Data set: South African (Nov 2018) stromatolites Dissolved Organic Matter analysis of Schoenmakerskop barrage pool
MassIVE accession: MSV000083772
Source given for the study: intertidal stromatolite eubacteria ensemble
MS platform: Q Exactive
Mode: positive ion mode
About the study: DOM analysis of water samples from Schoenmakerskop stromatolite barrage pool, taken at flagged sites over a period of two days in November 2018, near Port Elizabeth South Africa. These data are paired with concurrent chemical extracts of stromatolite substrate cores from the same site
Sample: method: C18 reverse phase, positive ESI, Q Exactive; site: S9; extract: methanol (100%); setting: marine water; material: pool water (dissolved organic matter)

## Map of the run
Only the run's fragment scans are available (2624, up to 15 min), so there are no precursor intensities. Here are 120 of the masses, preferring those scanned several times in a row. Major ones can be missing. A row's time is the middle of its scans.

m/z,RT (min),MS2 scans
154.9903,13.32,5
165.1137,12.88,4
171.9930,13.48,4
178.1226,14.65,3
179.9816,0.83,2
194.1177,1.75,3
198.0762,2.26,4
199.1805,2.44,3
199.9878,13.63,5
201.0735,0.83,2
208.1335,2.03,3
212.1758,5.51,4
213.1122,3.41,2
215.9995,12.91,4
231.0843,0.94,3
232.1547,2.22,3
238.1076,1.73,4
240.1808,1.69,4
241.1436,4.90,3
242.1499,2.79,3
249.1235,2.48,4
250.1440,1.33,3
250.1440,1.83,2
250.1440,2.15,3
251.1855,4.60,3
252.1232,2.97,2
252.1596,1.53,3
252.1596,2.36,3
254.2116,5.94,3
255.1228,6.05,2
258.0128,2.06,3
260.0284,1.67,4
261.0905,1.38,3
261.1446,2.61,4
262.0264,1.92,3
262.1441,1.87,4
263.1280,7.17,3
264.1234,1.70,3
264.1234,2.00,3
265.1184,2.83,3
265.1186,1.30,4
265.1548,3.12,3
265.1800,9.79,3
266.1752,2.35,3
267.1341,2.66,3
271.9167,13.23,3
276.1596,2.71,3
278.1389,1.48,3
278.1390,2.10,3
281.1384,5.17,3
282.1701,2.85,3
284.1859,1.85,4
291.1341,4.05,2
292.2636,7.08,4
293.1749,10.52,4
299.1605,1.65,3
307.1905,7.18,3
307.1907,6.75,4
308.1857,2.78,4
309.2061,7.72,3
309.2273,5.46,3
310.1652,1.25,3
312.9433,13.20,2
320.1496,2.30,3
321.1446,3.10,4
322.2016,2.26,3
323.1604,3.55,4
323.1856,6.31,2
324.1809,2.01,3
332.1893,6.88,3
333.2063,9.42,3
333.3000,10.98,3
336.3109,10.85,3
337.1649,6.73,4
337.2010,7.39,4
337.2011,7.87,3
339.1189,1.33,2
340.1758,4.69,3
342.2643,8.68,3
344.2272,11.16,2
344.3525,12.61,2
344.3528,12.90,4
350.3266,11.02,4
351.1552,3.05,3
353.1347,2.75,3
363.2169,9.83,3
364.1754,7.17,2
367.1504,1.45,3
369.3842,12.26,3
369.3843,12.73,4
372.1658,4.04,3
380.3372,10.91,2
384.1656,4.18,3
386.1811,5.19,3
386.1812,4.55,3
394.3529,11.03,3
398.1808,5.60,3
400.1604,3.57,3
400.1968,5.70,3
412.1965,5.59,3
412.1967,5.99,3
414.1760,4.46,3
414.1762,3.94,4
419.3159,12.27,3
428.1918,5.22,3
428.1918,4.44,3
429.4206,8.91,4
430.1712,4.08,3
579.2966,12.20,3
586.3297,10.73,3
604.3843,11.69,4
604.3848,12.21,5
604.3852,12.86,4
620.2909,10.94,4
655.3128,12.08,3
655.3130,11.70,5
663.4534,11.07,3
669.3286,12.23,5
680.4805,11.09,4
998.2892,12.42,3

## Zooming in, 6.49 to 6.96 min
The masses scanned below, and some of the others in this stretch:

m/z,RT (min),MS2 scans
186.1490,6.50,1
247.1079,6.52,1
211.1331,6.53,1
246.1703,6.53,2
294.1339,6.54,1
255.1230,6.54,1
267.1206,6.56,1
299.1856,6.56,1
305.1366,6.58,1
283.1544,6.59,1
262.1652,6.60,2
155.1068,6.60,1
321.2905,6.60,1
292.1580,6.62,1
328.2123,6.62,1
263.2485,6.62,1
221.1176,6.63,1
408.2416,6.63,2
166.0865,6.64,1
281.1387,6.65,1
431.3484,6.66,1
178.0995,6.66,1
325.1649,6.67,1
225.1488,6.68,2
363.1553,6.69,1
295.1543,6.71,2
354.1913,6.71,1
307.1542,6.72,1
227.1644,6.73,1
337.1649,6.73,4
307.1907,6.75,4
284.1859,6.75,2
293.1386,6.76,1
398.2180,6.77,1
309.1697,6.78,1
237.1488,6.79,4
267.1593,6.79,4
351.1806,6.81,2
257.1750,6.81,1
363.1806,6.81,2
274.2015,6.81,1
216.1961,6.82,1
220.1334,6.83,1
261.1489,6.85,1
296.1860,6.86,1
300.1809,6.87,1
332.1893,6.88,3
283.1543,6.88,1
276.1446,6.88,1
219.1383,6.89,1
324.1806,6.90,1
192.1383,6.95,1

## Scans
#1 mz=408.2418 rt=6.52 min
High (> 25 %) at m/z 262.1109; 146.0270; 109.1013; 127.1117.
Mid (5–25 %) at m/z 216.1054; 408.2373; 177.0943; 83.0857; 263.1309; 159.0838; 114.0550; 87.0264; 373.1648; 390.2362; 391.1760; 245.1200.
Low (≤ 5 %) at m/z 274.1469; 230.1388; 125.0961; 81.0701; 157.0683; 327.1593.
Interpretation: Ion C19H38NO6S+, likely [M+H]+ of C19H37NO6S; structure open. Estimated probability 0.82.
Peak formulas, by exact mass: 83.0857: C6H11+; 87.0264: C4H7S+; 109.1013: C8H13+; 114.0550: C5H8NO2+; 127.1117: C8H15O+; 146.0270: C5H8NO2S+; 159.0838: C8H15OS+; 177.0943: C8H17O2S+; 216.1054: C10H18NO2S+; 245.1200: C12H21O3S+; 262.1109: C11H20NO4S+; 263.1309: C12H23O4S+; 274.1469: C13H24NO3S+; 408.2373: C19H38NO6S+ precursor

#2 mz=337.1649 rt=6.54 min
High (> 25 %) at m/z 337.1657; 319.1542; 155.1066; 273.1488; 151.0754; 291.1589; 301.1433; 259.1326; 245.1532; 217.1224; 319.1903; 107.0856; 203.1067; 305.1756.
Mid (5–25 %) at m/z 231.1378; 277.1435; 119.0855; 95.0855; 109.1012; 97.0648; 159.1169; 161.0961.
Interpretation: The ion is C18H25O6+. Estimated probability 0.97.
Peak formulas, by exact mass: 95.0855: C7H11+; 97.0648: C6H9O+; 107.0856: C8H11+; 109.1012: C8H13+; 119.0855: C9H11+; 151.0754: C9H11O2+; 155.1066: C9H15O2+; 159.1169: C12H15+; 161.0961: C11H13O+; 203.1067: C13H15O2+; 217.1224: C14H17O2+; 231.1378: C15H19O2+; 245.1532: C16H21O2+ loss of C2H4O4; 259.1326: C16H19O3+ loss of C2H6O3; 273.1488: C17H21O3+ loss of CH2O2 + H2O; 277.1435: C16H21O4+ loss of C2H4O2; 291.1589: C17H23O4+ loss of CH2O2; 301.1433: C18H21O4+ loss of 2 H2O; 319.1542: C18H23O5+ loss of H2O; 337.1657: C18H25O6+ precursor

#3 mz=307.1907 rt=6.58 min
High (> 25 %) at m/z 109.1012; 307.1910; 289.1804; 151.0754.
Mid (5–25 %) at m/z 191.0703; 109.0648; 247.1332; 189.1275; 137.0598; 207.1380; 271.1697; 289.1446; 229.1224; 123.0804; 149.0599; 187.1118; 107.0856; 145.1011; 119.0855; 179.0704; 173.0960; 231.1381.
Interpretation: The ion is C18H27O4+. Estimated probability 0.99.
Peak formulas, by exact mass: 107.0856: C8H11+; 109.0648: C7H9O+; 109.1012: C8H13+; 119.0855: C9H11+; 123.0804: C8H11O+; 137.0598: C8H9O2+; 145.1011: C11H13+; 149.0599: C9H9O2+; 151.0754: C9H11O2+; 173.0960: C12H13O+; 179.0704: C10H11O3+; 187.1118: C13H15O+; 189.1275: C13H17O+; 191.0703: C11H11O3+; 207.1380: C13H19O2+; 229.1224: C15H17O2+; 231.1381: C15H19O2+ loss of C3H8O2; 247.1332: C15H19O3+ loss of C3H8O; 271.1697: C18H23O2+ loss of 2 H2O; 289.1804: C18H25O3+ loss of H2O; 307.1910: C18H27O4+ precursor

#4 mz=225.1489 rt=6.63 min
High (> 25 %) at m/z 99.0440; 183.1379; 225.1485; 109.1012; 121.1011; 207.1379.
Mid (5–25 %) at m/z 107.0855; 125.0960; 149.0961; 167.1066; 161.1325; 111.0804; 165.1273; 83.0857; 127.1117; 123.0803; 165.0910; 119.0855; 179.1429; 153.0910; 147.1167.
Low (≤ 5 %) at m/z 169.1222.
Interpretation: Ion C13H21O3+, likely [M+H]+ of C13H20O3; structure open. Estimated probability 0.82.
Peak formulas, by exact mass: 83.0857: C6H11+; 99.0440: C5H7O2+; 107.0855: C8H11+; 109.1012: C8H13+; 111.0804: C7H11O+; 119.0855: C9H11+; 121.1011: C9H13+; 123.0803: C8H11O+; 125.0960: C8H13O+; 127.1117: C8H15O+ loss of C5H6O2; 147.1167: C11H15+ loss of C2H6O3; 149.0961: C10H13O+ loss of C3H8O2; 153.0910: C9H13O2+ loss of C4H8O; 161.1325: C12H17+ loss of CH2O2 + H2O; 165.0910: C10H13O2+ loss of C3H8O; 165.1273: C11H17O+ loss of C2H4O2; 167.1066: C10H15O2+ loss of C3H6O; 169.1222: C10H17O2+ loss of C3H4O; 179.1429: C12H19O+ loss of CH2O2; 183.1379: C11H19O2+ loss of C2H2O; 207.1379: C13H19O2+ loss of H2O; 225.1485: C13H21O3+ precursor

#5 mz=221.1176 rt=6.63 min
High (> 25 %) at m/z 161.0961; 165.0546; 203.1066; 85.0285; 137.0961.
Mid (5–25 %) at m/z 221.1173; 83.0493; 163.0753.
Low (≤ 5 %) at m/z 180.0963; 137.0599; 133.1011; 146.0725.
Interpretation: The ion is C13H17O3+. Estimated probability 1.00.
Peak formulas, by exact mass: 83.0493: C5H7O+; 85.0285: C4H5O2+; 137.0961: C9H13O+ loss of C4H4O2; 161.0961: C11H13O+ loss of C2H4O2; 163.0753: C10H11O2+ loss of C3H6O; 165.0546: C9H9O3+ loss of C4H8; 203.1066: C13H15O2+ loss of H2O; 221.1173: C13H17O3+ precursor

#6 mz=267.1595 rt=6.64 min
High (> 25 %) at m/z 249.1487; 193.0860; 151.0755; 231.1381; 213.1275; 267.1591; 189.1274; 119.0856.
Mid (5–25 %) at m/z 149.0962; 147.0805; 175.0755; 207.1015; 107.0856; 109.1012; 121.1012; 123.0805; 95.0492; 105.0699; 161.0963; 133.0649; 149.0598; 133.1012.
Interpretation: The ion is C15H23O4+. Estimated probability 1.00.
Peak formulas, by exact mass: 95.0492: C6H7O+; 105.0699: C8H9+; 107.0856: C8H11+; 109.1012: C8H13+; 119.0856: C9H11+; 121.1012: C9H13+; 123.0805: C8H11O+; 133.0649: C9H9O+; 133.1012: C10H13+; 147.0805: C10H11O+; 149.0598: C9H9O2+; 149.0962: C10H13O+; 151.0755: C9H11O2+; 161.0963: C11H13O+; 189.1274: C13H17O+ loss of C2H6O3; 193.0860: C11H13O3+ loss of C4H10O; 207.1015: C12H15O3+ loss of C3H8O; 213.1275: C15H17O+ loss of 3 H2O; 231.1381: C15H19O2+ loss of 2 H2O; 249.1487: C15H21O3+ loss of H2O; 267.1591: C15H23O4+ precursor

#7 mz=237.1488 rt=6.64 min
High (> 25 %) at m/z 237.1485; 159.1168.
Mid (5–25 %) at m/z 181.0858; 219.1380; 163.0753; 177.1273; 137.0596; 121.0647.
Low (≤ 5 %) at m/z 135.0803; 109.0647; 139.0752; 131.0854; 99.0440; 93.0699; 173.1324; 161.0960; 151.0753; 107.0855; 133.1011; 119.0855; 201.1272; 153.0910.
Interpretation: Ion C14H21O3+, likely [M+H]+ of C14H20O3; structure open. Estimated probability 0.90.
Peak formulas, by exact mass: 93.0699: C7H9+; 99.0440: C5H7O2+; 107.0855: C8H11+; 109.0647: C7H9O+; 119.0855: C9H11+; 121.0647: C8H9O+; 131.0854: C10H11+; 133.1011: C10H13+; 135.0803: C9H11O+; 137.0596: C8H9O2+; 139.0752: C8H11O2+ loss of C6H10O; 151.0753: C9H11O2+ loss of C5H10O; 153.0910: C9H13O2+ loss of C5H8O; 159.1168: C12H15+ loss of C2H6O3; 161.0960: C11H13O+ loss of C3H8O2; 163.0753: C10H11O2+ loss of C4H10O; 173.1324: C13H17+ loss of CH2O2 + H2O; 177.1273: C12H17O+ loss of C2H4O2; 181.0858: C10H13O3+ loss of C4H8; 201.1272: C14H17O+ loss of 2 H2O; 219.1380: C14H19O2+ loss of H2O; 237.1485: C14H21O3+ precursor

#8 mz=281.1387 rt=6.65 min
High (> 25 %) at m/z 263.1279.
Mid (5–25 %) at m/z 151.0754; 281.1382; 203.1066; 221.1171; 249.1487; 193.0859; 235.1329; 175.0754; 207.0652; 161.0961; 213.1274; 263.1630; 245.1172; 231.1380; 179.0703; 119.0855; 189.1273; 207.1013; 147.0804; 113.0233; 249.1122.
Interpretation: The ion is C15H21O5+. Estimated probability 1.00.
Peak formulas, by exact mass: 113.0233: C5H5O3+; 119.0855: C9H11+; 147.0804: C10H11O+; 151.0754: C9H11O2+; 161.0961: C11H13O+; 175.0754: C11H11O2+; 179.0703: C10H11O3+; 189.1273: C13H17O+ loss of C2H4O4; 193.0859: C11H13O3+ loss of C4H8O2; 203.1066: C13H15O2+ loss of C2H6O3; 207.0652: C11H11O4+ loss of C4H10O; 207.1013: C12H15O3+ loss of C3H6O2; 221.1171: C13H17O3+ loss of C2H4O2; 235.1329: C14H19O3+ loss of CH2O2; 245.1172: C15H17O3+ loss of 2 H2O; 249.1122: C14H17O4+ loss of CH4O; 263.1279: C15H19O4+ loss of H2O; 281.1382: C15H21O5+ precursor

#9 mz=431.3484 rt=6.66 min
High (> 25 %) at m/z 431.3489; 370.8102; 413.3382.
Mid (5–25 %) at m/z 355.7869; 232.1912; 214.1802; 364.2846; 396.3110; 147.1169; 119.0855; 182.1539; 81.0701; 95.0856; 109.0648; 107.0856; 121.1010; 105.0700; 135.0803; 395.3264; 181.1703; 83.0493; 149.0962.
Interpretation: Precursor loses H2O to 413.3382, H2O + NH3 to 396.3110, 2 H2O to 395.3264. By mass alone: 149.0962 C10H13O+, 147.1169 C11H15+, 135.0803 C9H11O+, 121.1010 C9H13+, 119.0855 C9H11+, 109.0648 C7H9O+, 107.0856 C8H11+, 105.0700 C8H9+, 95.0856 C7H11+, 83.0493 C5H7O+, 81.0701 C6H9+.

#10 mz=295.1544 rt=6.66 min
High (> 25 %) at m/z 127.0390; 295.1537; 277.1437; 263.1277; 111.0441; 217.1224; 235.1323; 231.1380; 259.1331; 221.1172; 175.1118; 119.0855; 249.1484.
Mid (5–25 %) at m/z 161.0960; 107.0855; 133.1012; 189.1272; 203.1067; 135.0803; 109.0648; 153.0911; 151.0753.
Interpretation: Ion C16H23O5+, likely [M+H]+ of C16H22O5; structure open. Estimated probability 0.88.
Peak formulas, by exact mass: 107.0855: C8H11+; 109.0648: C7H9O+; 111.0441: C6H7O2+; 119.0855: C9H11+; 127.0390: C6H7O3+; 133.1012: C10H13+; 135.0803: C9H11O+; 151.0753: C9H11O2+; 153.0911: C9H13O2+; 161.0960: C11H13O+; 175.1118: C12H15O+; 189.1272: C13H17O+; 203.1067: C13H15O2+ loss of C3H8O3; 217.1224: C14H17O2+ loss of C2H6O3; 221.1172: C13H17O3+ loss of C3H6O2; 231.1380: C15H19O2+ loss of CH2O2 + H2O; 235.1323: C14H19O3+ loss of C2H4O2; 249.1484: C15H21O3+ loss of CH2O2; 259.1331: C16H19O3+ loss of 2 H2O; 263.1277: C15H19O4+ loss of CH4O; 277.1437: C16H21O4+ loss of H2O; 295.1537: C16H23O5+ precursor

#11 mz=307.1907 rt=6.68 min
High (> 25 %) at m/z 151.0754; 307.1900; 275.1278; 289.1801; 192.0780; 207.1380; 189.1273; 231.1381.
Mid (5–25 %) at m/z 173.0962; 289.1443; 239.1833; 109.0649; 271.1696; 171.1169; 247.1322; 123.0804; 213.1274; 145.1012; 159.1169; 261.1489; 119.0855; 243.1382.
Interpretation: The ion is C18H27O4+. Estimated probability 0.97.
Peak formulas, by exact mass: 109.0649: C7H9O+; 119.0855: C9H11+; 123.0804: C8H11O+; 145.1012: C11H13+; 151.0754: C9H11O2+; 159.1169: C12H15+; 171.1169: C13H15+; 173.0962: C12H13O+; 189.1273: C13H17O+; 192.0780: C11H12O3+•; 207.1380: C13H19O2+; 213.1274: C15H17O+; 231.1381: C15H19O2+ loss of C3H8O2; 243.1382: C16H19O2+; 247.1322: C15H19O3+ loss of C3H8O; 261.1489: C16H21O3+ loss of C2H6O; 271.1696: C18H23O2+ loss of 2 H2O; 289.1801: C18H25O3+ loss of H2O; 307.1900: C18H27O4+ precursor

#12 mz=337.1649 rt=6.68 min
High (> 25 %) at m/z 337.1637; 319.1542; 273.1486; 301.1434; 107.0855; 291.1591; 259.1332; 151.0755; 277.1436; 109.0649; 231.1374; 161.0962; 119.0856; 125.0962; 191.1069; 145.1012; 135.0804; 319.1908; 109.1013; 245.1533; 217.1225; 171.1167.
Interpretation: The ion is C18H25O6+. Estimated probability 1.00.
Peak formulas, by exact mass: 107.0855: C8H11+; 109.0649: C7H9O+; 109.1013: C8H13+; 119.0856: C9H11+; 125.0962: C8H13O+; 135.0804: C9H11O+; 145.1012: C11H13+; 151.0755: C9H11O2+; 161.0962: C11H13O+; 171.1167: C13H15+; 191.1069: C12H15O2+; 217.1225: C14H17O2+; 231.1374: C15H19O2+; 245.1533: C16H21O2+ loss of C2H4O4; 259.1332: C16H19O3+ loss of C2H6O3; 273.1486: C17H21O3+ loss of CH2O2 + H2O; 277.1436: C16H21O4+ loss of C2H4O2; 291.1591: C17H23O4+ loss of CH2O2; 301.1434: C18H21O4+ loss of 2 H2O; 319.1542: C18H23O5+ loss of H2O; 337.1637: C18H25O6+ precursor

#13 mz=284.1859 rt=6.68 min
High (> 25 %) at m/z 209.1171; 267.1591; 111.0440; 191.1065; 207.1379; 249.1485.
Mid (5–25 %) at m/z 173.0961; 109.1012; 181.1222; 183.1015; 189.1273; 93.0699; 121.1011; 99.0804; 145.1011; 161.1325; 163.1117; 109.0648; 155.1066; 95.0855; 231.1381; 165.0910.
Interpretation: Ion C15H26NO4+, likely [M+NH4]+ of C15H22O4; structure open. Estimated probability 1.00.
Peak formulas, by exact mass: 93.0699: C7H9+; 95.0855: C7H11+; 99.0804: C6H11O+; 109.0648: C7H9O+; 109.1012: C8H13+; 111.0440: C6H7O2+; 121.1011: C9H13+; 145.1011: C11H13+; 155.1066: C9H15O2+; 161.1325: C12H17+; 163.1117: C11H15O+; 165.0910: C10H13O2+; 173.0961: C12H13O+; 181.1222: C11H17O2+; 183.1015: C10H15O3+; 189.1273: C13H17O+; 191.1065: C12H15O2+; 207.1379: C13H19O2+ loss of C2H7NO2; 209.1171: C12H17O3+ loss of C3H9NO; 231.1381: C15H19O2+ loss of 2 H2O + NH3; 249.1485: C15H21O3+ loss of H2O + NH3; 267.1591: C15H23O4+ loss of NH3

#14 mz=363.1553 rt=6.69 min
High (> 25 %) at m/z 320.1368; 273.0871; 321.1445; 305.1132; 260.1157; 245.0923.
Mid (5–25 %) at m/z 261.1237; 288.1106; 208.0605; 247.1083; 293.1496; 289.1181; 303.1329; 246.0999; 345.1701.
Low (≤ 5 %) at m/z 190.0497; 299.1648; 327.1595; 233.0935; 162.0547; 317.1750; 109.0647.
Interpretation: Ion C18H23N2O6+, likely [M+H]+ of C18H22N2O6; structure open. Estimated probability 0.86.
Peak formulas, by exact mass: 190.0497: C10H8NO3+; 208.0605: C10H10NO4+; 245.0923: C13H13N2O3+; 247.1083: C13H15N2O3+; 260.1157: C14H16N2O3+•; 261.1237: C14H17N2O3+; 273.0871: C14H13N2O4+ loss of C4H10O2; 288.1106: C15H16N2O4+•; 289.1181: C15H17N2O4+ loss of C3H6O2; 293.1496: C15H21N2O4+ loss of C3H2O2; 303.1329: C16H19N2O4+ loss of C2H4O2; 305.1132: C15H17N2O5+ loss of C3H6O; 320.1368: C16H20N2O5+•; 321.1445: C16H21N2O5+ loss of C2H2O

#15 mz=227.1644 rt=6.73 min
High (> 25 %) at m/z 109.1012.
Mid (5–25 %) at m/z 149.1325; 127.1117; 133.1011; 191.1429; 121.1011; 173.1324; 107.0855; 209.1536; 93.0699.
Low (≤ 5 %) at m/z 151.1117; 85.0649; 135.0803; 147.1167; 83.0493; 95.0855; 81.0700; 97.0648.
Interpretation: Ion C13H23O3+, likely [M+H]+ of C13H22O3; structure open. Estimated probability 0.92.
Peak formulas, by exact mass: 85.0649: C5H9O+; 93.0699: C7H9+; 107.0855: C8H11+; 109.1012: C8H13+; 121.1011: C9H13+; 127.1117: C8H15O+; 133.1011: C10H13+; 149.1325: C11H17+ loss of C2H6O3; 151.1117: C10H15O+ loss of C3H8O2; 173.1324: C13H17+ loss of 3 H2O; 191.1429: C13H19O+ loss of 2 H2O; 209.1536: C13H21O2+ loss of H2O

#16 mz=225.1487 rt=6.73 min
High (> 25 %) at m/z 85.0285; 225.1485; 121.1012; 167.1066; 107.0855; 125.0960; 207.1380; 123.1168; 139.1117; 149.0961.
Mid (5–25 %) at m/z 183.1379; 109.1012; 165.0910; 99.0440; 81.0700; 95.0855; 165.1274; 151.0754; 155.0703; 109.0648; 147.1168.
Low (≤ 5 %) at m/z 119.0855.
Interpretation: The ion is C13H21O3+. Estimated probability 1.00.
Peak formulas, by exact mass: 81.0700: C6H9+; 85.0285: C4H5O2+; 95.0855: C7H11+; 99.0440: C5H7O2+; 107.0855: C8H11+; 109.0648: C7H9O+; 109.1012: C8H13+; 119.0855: C9H11+; 121.1012: C9H13+; 123.1168: C9H15+; 125.0960: C8H13O+; 139.1117: C9H15O+ loss of C4H6O2; 147.1168: C11H15+ loss of C2H6O3; 149.0961: C10H13O+ loss of C3H8O2; 151.0754: C9H11O2+ loss of C4H10O; 155.0703: C8H11O3+ loss of C5H10; 165.0910: C10H13O2+ loss of C3H8O; 165.1274: C11H17O+ loss of C2H4O2; 167.1066: C10H15O2+ loss of C3H6O; 183.1379: C11H19O2+ loss of C2H2O; 207.1380: C13H19O2+ loss of H2O; 225.1485: C13H21O3+ precursor

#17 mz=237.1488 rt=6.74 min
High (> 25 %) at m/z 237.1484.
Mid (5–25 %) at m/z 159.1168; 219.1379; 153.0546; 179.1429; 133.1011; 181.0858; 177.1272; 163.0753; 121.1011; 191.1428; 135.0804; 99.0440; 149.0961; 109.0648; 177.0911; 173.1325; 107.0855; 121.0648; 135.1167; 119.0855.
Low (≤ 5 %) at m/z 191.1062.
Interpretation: The ion is C14H21O3+. Estimated probability 1.00.
Peak formulas, by exact mass: 99.0440: C5H7O2+; 107.0855: C8H11+; 109.0648: C7H9O+; 119.0855: C9H11+; 121.0648: C8H9O+; 121.1011: C9H13+; 133.1011: C10H13+; 135.0804: C9H11O+; 135.1167: C10H15+; 149.0961: C10H13O+ loss of C4H8O2; 153.0546: C8H9O3+ loss of C6H12; 159.1168: C12H15+ loss of C2H6O3; 163.0753: C10H11O2+ loss of C4H10O; 173.1325: C13H17+ loss of CH2O2 + H2O; 177.0911: C11H13O2+ loss of C3H8O; 177.1272: C12H17O+ loss of C2H4O2; 179.1429: C12H19O+ loss of C2H2O2; 181.0858: C10H13O3+ loss of C4H8; 191.1062: C12H15O2+ loss of C2H6O; 191.1428: C13H19O+ loss of CH2O2; 219.1379: C14H19O2+ loss of H2O; 237.1484: C14H21O3+ precursor

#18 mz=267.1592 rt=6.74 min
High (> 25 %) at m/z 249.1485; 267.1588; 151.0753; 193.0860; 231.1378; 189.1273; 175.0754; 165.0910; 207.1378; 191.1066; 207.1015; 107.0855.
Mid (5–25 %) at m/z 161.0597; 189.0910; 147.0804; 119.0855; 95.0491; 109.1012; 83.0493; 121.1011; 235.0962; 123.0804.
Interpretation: The ion is C15H23O4+. Estimated probability 1.00.
Peak formulas, by exact mass: 83.0493: C5H7O+; 95.0491: C6H7O+; 107.0855: C8H11+; 109.1012: C8H13+; 119.0855: C9H11+; 121.1011: C9H13+; 123.0804: C8H11O+; 147.0804: C10H11O+; 151.0753: C9H11O2+; 165.0910: C10H13O2+; 189.0910: C12H13O2+; 189.1273: C13H17O+ loss of C2H6O3; 191.1066: C12H15O2+ loss of C3H8O2; 193.0860: C11H13O3+ loss of C4H10O; 207.1015: C12H15O3+ loss of C3H8O; 207.1378: C13H19O2+ loss of C2H4O2; 231.1378: C15H19O2+ loss of 2 H2O; 249.1485: C15H21O3+ loss of H2O; 267.1588: C15H23O4+ precursor

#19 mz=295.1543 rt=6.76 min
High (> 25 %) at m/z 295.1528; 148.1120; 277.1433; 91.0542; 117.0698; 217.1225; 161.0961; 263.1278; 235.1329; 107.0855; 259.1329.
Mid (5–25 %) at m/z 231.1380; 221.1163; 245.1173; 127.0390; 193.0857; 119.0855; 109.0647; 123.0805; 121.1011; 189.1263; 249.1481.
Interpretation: Ion C16H23O5+, likely [M+H]+ of C16H22O5; structure open. Estimated probability 0.87.
Peak formulas, by exact mass: 91.0542: C7H7+; 107.0855: C8H11+; 109.0647: C7H9O+; 117.0698: C9H9+; 119.0855: C9H11+; 121.1011: C9H13+; 123.0805: C8H11O+; 127.0390: C6H7O3+; 161.0961: C11H13O+; 193.0857: C11H13O3+; 217.1225: C14H17O2+ loss of C2H6O3; 221.1163: C13H17O3+ loss of C3H6O2; 231.1380: C15H19O2+ loss of CH2O2 + H2O; 235.1329: C14H19O3+ loss of C2H4O2; 245.1173: C15H17O3+; 249.1481: C15H21O3+ loss of CH2O2; 259.1329: C16H19O3+ loss of 2 H2O; 263.1278: C15H19O4+ loss of CH4O; 277.1433: C16H21O4+ loss of H2O; 295.1528: C16H23O5+ precursor

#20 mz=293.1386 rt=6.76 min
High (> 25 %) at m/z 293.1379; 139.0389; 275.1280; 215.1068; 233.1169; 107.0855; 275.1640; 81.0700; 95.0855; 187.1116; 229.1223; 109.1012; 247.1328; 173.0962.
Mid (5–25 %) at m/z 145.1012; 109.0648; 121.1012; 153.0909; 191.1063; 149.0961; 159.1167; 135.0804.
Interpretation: The ion is C16H21O5+. Estimated probability 1.00.
Peak formulas, by exact mass: 81.0700: C6H9+; 95.0855: C7H11+; 107.0855: C8H11+; 109.0648: C7H9O+; 109.1012: C8H13+; 121.1012: C9H13+; 135.0804: C9H11O+; 139.0389: C7H7O3+; 145.1012: C11H13+; 149.0961: C10H13O+; 153.0909: C9H13O2+; 159.1167: C12H15+; 173.0962: C12H13O+; 187.1116: C13H15O+; 191.1063: C12H15O2+; 215.1068: C14H15O2+ loss of C2H6O3; 229.1223: C15H17O2+ loss of CH2O2 + H2O; 233.1169: C14H17O3+ loss of C2H4O2; 247.1328: C15H19O3+ loss of CH2O2; 275.1280: C16H19O4+ loss of H2O; 293.1379: C16H21O5+ precursor

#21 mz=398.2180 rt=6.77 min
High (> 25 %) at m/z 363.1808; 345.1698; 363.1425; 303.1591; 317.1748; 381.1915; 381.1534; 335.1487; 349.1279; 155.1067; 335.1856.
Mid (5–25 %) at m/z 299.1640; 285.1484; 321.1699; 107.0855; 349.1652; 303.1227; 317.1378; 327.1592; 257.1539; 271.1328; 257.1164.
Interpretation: Ion C20H32NO7+, likely [M+NH4]+ of C20H28O7; structure open. Estimated probability 0.96.
Peak formulas, by exact mass: 107.0855: C8H11+; 155.1067: C9H15O2+; 257.1539: C17H21O2+; 271.1328: C17H19O3+; 285.1484: C18H21O3+; 299.1640: C19H23O3+; 303.1227: C17H19O5+; 303.1591: C18H23O4+; 317.1378: C18H21O5+; 317.1748: C19H25O4+; 321.1699: C18H25O5+ loss of C2H7NO2; 327.1592: C20H23O4+; 335.1487: C18H23O6+; 335.1856: C19H27O5+ loss of CH5NO2; 345.1698: C20H25O5+ loss of 2 H2O + NH3; 349.1652: C19H25O6+; 363.1808: C20H27O6+ loss of H2O + NH3; 381.1915: C20H29O7+ loss of NH3

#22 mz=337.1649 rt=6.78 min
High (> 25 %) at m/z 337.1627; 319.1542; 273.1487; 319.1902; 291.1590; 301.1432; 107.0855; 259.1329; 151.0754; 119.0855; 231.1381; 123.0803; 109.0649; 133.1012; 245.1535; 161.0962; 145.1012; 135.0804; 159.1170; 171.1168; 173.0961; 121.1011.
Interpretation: The ion is C18H25O6+. Estimated probability 0.99.
Peak formulas, by exact mass: 107.0855: C8H11+; 109.0649: C7H9O+; 119.0855: C9H11+; 121.1011: C9H13+; 123.0803: C8H11O+; 133.1012: C10H13+; 135.0804: C9H11O+; 145.1012: C11H13+; 151.0754: C9H11O2+; 159.1170: C12H15+; 161.0962: C11H13O+; 171.1168: C13H15+; 173.0961: C12H13O+; 231.1381: C15H19O2+; 245.1535: C16H21O2+ loss of C2H4O4; 259.1329: C16H19O3+ loss of C2H6O3; 273.1487: C17H21O3+ loss of CH2O2 + H2O; 291.1590: C17H23O4+ loss of CH2O2; 301.1432: C18H21O4+ loss of 2 H2O; 319.1542: C18H23O5+ loss of H2O; 337.1627: C18H25O6+ precursor

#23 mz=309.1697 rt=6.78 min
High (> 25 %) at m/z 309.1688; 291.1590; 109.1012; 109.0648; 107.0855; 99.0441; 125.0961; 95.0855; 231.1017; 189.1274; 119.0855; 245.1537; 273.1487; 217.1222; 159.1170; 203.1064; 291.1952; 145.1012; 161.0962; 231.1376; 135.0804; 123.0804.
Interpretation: The ion is C17H25O5+. Estimated probability 1.00.
Peak formulas, by exact mass: 95.0855: C7H11+; 99.0441: C5H7O2+; 107.0855: C8H11+; 109.0648: C7H9O+; 109.1012: C8H13+; 119.0855: C9H11+; 123.0804: C8H11O+; 125.0961: C8H13O+; 135.0804: C9H11O+; 145.1012: C11H13+; 159.1170: C12H15+; 161.0962: C11H13O+; 189.1274: C13H17O+; 203.1064: C13H15O2+; 217.1222: C14H17O2+ loss of C3H8O3; 231.1017: C14H15O3+; 231.1376: C15H19O2+ loss of C2H6O3; 245.1537: C16H21O2+ loss of CH2O2 + H2O; 273.1487: C17H21O3+ loss of 2 H2O; 291.1590: C17H23O4+ loss of H2O; 309.1688: C17H25O5+ precursor

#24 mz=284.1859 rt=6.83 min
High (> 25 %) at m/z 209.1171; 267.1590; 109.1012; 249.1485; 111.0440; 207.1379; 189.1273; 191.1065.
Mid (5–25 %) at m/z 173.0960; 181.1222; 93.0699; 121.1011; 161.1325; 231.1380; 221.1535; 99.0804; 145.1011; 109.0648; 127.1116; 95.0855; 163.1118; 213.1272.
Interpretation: Ion C15H26NO4+, likely [M+NH4]+ of C15H22O4; structure open. Estimated probability 1.00.
Peak formulas, by exact mass: 93.0699: C7H9+; 95.0855: C7H11+; 99.0804: C6H11O+; 109.0648: C7H9O+; 109.1012: C8H13+; 111.0440: C6H7O2+; 121.1011: C9H13+; 127.1116: C8H15O+; 145.1011: C11H13+; 161.1325: C12H17+; 163.1118: C11H15O+; 173.0960: C12H13O+; 181.1222: C11H17O2+; 189.1273: C13H17O+; 191.1065: C12H15O2+; 207.1379: C13H19O2+ loss of C2H7NO2; 209.1171: C12H17O3+ loss of C3H9NO; 213.1272: C15H17O+; 221.1535: C14H21O2+ loss of CH5NO2; 231.1380: C15H19O2+ loss of 2 H2O + NH3; 249.1485: C15H21O3+ loss of H2O + NH3; 267.1590: C15H23O4+ loss of NH3

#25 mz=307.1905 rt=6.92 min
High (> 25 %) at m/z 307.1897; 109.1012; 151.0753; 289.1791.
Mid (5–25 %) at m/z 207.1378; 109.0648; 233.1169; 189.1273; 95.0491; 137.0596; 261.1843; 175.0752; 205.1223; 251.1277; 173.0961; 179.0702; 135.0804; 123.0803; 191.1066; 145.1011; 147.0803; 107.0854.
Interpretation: The ion is C18H27O4+. Estimated probability 0.99.
Peak formulas, by exact mass: 95.0491: C6H7O+; 107.0854: C8H11+; 109.0648: C7H9O+; 109.1012: C8H13+; 123.0803: C8H11O+; 135.0804: C9H11O+; 137.0596: C8H9O2+; 145.1011: C11H13+; 147.0803: C10H11O+; 151.0753: C9H11O2+; 173.0961: C12H13O+; 175.0752: C11H11O2+; 179.0702: C10H11O3+; 189.1273: C13H17O+; 191.1066: C12H15O2+; 205.1223: C13H17O2+; 207.1378: C13H19O2+; 233.1169: C14H17O3+ loss of C4H10O; 251.1277: C14H19O4+ loss of C4H8; 261.1843: C17H25O2+ loss of CH2O2; 289.1791: C18H25O3+ loss of H2O; 307.1897: C18H27O4+ precursor

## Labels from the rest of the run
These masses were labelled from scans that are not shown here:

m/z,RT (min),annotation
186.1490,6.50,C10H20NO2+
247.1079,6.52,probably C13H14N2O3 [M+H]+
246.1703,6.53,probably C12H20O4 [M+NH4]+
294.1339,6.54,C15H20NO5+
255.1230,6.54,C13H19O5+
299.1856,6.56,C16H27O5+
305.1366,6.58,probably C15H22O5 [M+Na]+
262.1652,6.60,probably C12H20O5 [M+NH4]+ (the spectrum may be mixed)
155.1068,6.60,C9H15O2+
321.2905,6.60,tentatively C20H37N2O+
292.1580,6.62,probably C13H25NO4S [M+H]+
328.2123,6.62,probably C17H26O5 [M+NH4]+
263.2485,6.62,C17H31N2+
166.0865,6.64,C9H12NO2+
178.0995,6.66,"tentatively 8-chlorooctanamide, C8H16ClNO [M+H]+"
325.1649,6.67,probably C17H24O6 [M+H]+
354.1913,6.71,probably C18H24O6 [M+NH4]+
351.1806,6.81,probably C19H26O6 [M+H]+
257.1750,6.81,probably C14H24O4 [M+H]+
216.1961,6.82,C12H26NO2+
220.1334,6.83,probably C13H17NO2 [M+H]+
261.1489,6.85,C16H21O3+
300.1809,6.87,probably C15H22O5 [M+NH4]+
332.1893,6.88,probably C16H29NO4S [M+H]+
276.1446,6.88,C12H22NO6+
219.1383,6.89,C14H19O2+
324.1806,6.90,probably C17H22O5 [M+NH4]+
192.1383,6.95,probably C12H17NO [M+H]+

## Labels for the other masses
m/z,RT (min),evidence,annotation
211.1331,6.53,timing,probably [M+H-H2O]+ of the molecule that gives 246.1703 (C12H20O4)
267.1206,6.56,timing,probably [M+Na]+ of the molecule that gives 262.1652 (C12H20O5)
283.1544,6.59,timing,probably [M+H]+ of the molecule that gives 305.1366 (C15H22O5)
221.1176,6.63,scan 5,C13H17O3+
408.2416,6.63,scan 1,probably C19H37NO6S [M+H]+
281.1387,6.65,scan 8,C15H21O5+
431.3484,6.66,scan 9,unknown
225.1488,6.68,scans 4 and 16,probably C13H20O3 [M+H]+
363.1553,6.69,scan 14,probably C18H22N2O6 [M+H]+
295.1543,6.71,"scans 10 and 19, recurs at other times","probably C16H22O5 [M+H]+ (perhaps background, or a peak's tail)"
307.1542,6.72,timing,probably [M+H-H2O]+ of the molecule that gives 325.1649 (C17H24O6)
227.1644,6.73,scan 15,probably C13H22O3 [M+H]+
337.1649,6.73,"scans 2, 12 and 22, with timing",probably [M+H]+ of the molecule that gives 354.1913 (C18H24O6)
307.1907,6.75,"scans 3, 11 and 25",C18H27O4+
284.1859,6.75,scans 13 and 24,probably C15H22O4 [M+NH4]+
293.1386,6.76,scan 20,C16H21O5+
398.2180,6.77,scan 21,probably C20H28O7 [M+NH4]+
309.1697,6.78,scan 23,C17H25O5+
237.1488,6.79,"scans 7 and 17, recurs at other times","probably C14H20O3 [M+H]+ (perhaps background, or a peak's tail)"
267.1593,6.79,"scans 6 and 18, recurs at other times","C15H23O4+ (perhaps background, or a peak's tail)"
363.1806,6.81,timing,probably [M+H-H2O]+ of the molecule that gives 398.2180 (C20H28O7)
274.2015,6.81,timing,probably [M+NH4]+ of the molecule that gives 257.1750 (C14H24O4)
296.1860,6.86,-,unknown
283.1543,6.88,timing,probably [M+H]+ of the molecule that gives 300.1809 (C15H22O5)

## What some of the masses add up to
- At 6.53 min, 2 masses probably come from one molecule, C12H20O4: 246.1703 [M+NH4]+ and 211.1331 [M+H-H2O]+.
- At 6.58 min, 2 masses probably come from one molecule, C15H22O5: 305.1366 [M+Na]+ and 283.1544 [M+H]+.
- At 6.60 min, 2 masses probably come from one molecule, C12H20O5: 262.1652 [M+NH4]+ and 267.1206 [M+Na]+.
- At 6.67 min, 2 masses probably come from one molecule, C17H24O6: 325.1649 [M+H]+ and 307.1542 [M+H-H2O]+.
- At 6.71 min, 2 masses probably come from one molecule, C18H24O6: 354.1913 [M+NH4]+ and 337.1649 [M+H]+.
- At 6.77 min, 2 masses probably come from one molecule, C20H28O7: 398.2180 [M+NH4]+ and 363.1806 [M+H-H2O]+.
- At 6.81 min, 2 masses probably come from one molecule, C14H24O4: 257.1750 [M+H]+ and 274.2015 [M+NH4]+.
- At 6.87 min, 2 masses probably come from one molecule, C15H22O5: 300.1809 [M+NH4]+ and 283.1543 [M+H]+.